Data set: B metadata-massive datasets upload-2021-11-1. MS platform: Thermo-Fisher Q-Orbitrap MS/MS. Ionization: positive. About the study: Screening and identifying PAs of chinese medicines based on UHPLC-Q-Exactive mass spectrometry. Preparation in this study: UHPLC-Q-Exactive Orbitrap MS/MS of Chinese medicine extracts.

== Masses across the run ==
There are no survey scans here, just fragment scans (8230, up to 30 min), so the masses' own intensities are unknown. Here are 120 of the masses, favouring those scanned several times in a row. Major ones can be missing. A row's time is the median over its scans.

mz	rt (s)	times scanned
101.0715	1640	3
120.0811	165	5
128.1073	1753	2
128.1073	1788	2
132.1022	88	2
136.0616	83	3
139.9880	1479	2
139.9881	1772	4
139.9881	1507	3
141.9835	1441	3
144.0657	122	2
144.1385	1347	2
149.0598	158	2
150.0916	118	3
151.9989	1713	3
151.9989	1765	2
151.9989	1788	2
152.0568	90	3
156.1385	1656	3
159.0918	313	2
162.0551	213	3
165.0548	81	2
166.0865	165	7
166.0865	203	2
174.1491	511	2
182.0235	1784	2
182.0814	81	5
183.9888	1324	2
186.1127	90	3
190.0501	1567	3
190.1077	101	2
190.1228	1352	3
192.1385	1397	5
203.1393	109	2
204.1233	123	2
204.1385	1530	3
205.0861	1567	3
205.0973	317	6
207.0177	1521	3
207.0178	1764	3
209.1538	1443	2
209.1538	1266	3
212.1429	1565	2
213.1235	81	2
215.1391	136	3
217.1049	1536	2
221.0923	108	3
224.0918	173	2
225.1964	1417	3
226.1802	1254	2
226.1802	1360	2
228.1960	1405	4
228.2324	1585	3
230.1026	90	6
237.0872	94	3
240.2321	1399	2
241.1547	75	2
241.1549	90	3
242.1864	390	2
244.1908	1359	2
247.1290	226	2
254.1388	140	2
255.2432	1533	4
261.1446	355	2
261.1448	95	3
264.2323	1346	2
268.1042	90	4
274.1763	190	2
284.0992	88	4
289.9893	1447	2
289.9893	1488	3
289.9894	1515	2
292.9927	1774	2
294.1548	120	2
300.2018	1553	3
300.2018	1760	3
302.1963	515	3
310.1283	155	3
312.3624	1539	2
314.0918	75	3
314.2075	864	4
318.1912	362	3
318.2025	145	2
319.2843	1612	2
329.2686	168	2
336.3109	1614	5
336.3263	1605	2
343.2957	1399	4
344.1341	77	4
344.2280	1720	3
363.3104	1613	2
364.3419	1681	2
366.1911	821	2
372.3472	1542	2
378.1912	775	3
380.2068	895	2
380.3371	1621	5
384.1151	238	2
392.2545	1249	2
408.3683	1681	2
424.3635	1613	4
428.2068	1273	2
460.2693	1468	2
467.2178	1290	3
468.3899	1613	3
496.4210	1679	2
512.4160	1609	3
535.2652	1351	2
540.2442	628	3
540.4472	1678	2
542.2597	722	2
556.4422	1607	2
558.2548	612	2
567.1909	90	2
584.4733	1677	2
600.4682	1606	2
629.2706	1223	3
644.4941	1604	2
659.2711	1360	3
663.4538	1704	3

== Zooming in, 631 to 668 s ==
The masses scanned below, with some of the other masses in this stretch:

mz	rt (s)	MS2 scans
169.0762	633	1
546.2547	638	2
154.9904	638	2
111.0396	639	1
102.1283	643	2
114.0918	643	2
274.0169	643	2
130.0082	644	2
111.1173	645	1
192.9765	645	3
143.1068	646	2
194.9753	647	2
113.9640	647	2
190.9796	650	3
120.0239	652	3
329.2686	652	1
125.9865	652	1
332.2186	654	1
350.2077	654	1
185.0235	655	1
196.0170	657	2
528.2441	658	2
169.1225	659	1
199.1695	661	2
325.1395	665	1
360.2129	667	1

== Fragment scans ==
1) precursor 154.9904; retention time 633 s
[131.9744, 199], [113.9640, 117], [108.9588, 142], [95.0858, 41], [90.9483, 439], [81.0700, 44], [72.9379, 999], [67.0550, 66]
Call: Likely inorganic or metal-containing ion.

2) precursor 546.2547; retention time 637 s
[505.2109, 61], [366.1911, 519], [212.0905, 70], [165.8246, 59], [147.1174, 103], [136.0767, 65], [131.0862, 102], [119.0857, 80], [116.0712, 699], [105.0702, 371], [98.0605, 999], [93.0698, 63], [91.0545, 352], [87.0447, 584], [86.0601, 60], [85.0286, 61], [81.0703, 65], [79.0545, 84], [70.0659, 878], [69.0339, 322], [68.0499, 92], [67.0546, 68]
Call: Neutral losses: C6H12O6 to 366.1911. C25H40NO12+; most likely C25H39NO12 as [M+H]+. No structure assigned.

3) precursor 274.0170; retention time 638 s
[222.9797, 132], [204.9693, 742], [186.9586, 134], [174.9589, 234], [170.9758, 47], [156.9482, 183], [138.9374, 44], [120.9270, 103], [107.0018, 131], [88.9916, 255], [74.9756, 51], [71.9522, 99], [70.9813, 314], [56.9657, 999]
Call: Likely inorganic or metal-containing ion.

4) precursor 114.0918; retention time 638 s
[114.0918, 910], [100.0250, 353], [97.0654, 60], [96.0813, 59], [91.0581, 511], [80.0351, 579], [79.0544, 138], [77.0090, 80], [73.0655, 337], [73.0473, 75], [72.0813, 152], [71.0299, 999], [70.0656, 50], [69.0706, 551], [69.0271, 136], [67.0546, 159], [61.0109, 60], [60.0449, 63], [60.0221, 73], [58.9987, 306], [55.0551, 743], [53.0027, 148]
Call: Neutral losses: H2O + NH3 to 79.0544, C2H2O to 72.0813, CH3NO to 69.0706. Composition C6H12NO+; not identified further.

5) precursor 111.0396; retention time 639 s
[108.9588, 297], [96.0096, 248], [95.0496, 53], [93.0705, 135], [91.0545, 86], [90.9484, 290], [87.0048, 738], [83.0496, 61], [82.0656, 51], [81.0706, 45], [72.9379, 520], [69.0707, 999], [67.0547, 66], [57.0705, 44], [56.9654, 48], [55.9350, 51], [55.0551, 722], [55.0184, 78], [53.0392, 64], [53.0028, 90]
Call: No annotation.

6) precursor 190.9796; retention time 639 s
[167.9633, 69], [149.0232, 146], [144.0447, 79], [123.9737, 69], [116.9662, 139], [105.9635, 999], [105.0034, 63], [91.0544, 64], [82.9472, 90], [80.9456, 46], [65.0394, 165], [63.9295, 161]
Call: Reads as calcium adduct ion (CaC3H7N2O3S+).

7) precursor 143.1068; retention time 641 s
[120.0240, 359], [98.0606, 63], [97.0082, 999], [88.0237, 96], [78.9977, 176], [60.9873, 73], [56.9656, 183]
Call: Tentative composition C8H15O2+. The call may need more than this one scan. Much of the strong signal is not assigned to this ion.

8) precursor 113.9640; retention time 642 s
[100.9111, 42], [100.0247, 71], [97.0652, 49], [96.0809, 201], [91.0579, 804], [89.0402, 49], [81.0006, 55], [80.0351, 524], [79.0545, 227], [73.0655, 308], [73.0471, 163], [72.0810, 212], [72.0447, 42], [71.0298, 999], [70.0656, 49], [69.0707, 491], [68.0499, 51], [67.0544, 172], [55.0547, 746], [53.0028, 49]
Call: Not annotated.

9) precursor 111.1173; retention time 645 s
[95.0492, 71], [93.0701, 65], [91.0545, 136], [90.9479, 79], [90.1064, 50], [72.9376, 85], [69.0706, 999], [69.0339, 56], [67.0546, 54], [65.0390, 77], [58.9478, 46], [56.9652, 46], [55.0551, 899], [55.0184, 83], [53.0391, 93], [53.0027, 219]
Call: Composition C8H15+; not identified further.
Structure candidates for C8H16O [M+H-H2O]+, most likely first: 0.14 Octanal, CCCCCCCC=O; 0.05 2-Octanone, CCCCCCC(C)=O; 0.04 1-Octen-3-ol, C=CC(O)CCCCC; 0.77 other

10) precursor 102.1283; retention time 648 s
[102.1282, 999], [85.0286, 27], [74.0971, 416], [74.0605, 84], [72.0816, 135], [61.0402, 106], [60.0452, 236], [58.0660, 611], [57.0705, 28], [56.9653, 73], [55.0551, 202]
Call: Neutral losses: C2H4 to 74.0971.

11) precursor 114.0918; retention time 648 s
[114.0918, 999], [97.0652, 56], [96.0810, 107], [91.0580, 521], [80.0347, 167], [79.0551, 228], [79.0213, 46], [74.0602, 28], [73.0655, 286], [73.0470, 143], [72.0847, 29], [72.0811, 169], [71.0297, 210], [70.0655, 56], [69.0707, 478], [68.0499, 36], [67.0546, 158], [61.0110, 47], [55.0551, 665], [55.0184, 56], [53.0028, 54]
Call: Composition C6H12NO+; not identified further.

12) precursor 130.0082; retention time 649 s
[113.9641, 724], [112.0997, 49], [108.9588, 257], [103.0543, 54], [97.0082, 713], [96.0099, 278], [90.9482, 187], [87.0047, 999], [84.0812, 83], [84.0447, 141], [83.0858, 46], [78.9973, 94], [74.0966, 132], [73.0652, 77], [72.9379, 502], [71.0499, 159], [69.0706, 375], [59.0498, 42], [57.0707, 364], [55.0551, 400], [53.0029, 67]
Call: Not annotated.

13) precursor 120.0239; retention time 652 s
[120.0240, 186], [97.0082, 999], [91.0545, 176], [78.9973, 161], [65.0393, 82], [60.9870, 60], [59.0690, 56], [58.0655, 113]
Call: Not annotated.

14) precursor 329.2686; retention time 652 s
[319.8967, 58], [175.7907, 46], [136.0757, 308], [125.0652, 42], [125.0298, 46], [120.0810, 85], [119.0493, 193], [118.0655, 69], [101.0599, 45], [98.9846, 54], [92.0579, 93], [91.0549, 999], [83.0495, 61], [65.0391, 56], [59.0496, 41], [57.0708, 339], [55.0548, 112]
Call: Small ions: 120.0810 C8H10N+, 118.0655 C8H8N+, 91.0549 C7H7+, 83.0495 C5H7O+, 55.0548 C4H7+. Often a marker: 91.0549 (benzyl or tropylium); isomers are possible.

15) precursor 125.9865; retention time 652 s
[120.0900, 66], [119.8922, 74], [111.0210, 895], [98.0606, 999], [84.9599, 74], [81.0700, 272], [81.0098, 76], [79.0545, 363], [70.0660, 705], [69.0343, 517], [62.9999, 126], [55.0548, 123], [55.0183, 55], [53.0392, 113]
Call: Unknown.

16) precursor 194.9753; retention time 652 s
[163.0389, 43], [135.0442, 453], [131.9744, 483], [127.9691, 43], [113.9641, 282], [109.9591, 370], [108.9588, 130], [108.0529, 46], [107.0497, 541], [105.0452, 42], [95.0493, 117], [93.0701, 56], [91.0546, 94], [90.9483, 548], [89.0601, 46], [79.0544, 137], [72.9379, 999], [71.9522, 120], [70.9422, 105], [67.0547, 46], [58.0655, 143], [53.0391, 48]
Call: No confident match or formula.

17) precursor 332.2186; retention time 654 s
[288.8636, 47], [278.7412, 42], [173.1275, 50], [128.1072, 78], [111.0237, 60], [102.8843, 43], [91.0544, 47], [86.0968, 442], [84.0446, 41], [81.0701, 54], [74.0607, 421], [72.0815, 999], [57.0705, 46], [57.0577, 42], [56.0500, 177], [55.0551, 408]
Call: [M+H]+ of C15H29N3O5; a weak lead is Thr-Val-Leu, CC(C)CC(NC(=O)C(NC(=O)C(N)C(C)O)C(C)C)C(=O)O or something close to it.
Structure candidates for C15H29N3O5 [M+H]+, most likely first: 0.18 Thr-Val-Leu, CC(C)CC(NC(=O)C(NC(=O)C(N)C(C)O)C(C)C)C(=O)O; 0.82 other

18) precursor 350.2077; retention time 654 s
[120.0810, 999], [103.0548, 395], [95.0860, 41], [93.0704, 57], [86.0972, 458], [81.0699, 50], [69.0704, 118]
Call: Tentative composition C18H28N3O4+. The call may need more than this one scan.

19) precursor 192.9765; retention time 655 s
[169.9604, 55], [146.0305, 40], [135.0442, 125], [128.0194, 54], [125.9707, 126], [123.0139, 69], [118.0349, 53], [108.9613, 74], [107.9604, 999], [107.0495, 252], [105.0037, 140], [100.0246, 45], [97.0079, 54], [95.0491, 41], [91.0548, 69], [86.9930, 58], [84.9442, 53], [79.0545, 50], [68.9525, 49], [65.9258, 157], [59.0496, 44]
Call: Not annotated.

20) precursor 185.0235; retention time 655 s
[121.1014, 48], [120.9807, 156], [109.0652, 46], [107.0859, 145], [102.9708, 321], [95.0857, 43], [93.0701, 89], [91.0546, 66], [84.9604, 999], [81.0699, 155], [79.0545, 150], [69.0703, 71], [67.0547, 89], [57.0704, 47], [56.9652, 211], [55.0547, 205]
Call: Unassigned.

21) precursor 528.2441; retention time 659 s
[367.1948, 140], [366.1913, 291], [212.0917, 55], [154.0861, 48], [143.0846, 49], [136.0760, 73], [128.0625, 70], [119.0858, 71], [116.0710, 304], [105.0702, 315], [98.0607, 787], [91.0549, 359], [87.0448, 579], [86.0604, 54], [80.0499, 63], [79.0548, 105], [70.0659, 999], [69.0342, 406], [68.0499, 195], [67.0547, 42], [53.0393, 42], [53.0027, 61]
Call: C25H38NO11+; most likely C25H37NO11 as [M+H]+. No structure assigned.
Structure candidates for C25H37NO11 [M+H]+, most likely first: 0.09 C=C1CC(O)C2C(CNCCCC(=O)OC3OC(CO)C(O)C(O)C3O)C(=O)OC2C2C(=C)C(O)CC12 (in silico); 0.04 C=C1CC(OC2OC(CO)C(O)C(O)C2O)C2C(CNCCCC(=O)O)C(=O)OC2C2C(=C)C(O)CC12 (in silico); 0.87 other

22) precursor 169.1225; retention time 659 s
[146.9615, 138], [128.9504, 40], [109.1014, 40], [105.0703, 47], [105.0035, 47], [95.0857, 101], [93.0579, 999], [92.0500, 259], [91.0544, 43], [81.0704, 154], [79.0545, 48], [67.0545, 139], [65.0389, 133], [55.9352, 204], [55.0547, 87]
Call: C10H17O2+; most likely C10H16O2 as [M+H]+. No structure assigned. Much of the strong signal is not assigned to this ion.

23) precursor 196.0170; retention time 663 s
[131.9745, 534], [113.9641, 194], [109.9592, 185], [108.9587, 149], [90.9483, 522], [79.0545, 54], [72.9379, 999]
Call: Likely inorganic or metal-containing ion.

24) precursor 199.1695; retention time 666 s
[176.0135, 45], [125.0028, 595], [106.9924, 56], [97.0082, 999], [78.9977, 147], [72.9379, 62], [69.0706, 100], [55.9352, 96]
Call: Tentative composition C12H23O2+. This ion alone may not settle the call. Much of the strong signal is not assigned to this ion.

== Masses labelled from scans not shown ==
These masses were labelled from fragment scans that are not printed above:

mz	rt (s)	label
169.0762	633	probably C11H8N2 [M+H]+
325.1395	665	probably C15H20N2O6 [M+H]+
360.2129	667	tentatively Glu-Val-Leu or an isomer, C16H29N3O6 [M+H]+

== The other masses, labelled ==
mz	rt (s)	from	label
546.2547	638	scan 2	probably C25H39NO12 [M+H]+
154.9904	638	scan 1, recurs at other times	probably an inorganic or metal-containing ion (perhaps background, or a peak's tail)
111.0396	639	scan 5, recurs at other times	not assigned (perhaps background, or a peak's tail)
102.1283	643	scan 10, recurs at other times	not assigned (perhaps background, or a peak's tail)
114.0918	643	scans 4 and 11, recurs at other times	probably C6H12NO+ (perhaps background, or a peak's tail)
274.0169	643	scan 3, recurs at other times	probably an inorganic or metal-containing ion (perhaps background, or a peak's tail)
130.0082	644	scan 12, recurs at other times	not assigned (perhaps background, or a peak's tail)
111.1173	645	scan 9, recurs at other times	C8H15+ (perhaps background, or a peak's tail)
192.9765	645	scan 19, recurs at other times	not assigned (perhaps background, or a peak's tail)
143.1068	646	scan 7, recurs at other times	tentatively C8H15O2+ (the spectrum may be mixed) (perhaps background, or a peak's tail)
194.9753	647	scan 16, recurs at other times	not assigned (perhaps background, or a peak's tail)
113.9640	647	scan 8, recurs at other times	not assigned (perhaps background, or a peak's tail)
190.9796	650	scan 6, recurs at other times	probably a calcium adduct ion (perhaps background, or a peak's tail)
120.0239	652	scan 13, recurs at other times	not assigned (perhaps background, or a peak's tail)
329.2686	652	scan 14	not assigned
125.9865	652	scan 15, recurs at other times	not assigned (perhaps background, or a peak's tail)
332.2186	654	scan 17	tentatively Thr-Val-Leu or an isomer, C15H29N3O5 [M+H]+
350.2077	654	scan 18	tentatively C18H28N3O4+
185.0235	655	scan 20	not assigned
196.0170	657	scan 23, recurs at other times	probably an inorganic or metal-containing ion (perhaps background, or a peak's tail)
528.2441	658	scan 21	probably C25H37NO11 [M+H]+
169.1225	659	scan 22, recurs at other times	probably C10H16O2 [M+H]+ (the spectrum may be mixed) (perhaps background, or a peak's tail)
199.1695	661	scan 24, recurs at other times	tentatively C12H23O2+ (the spectrum may be mixed) (perhaps background, or a peak's tail)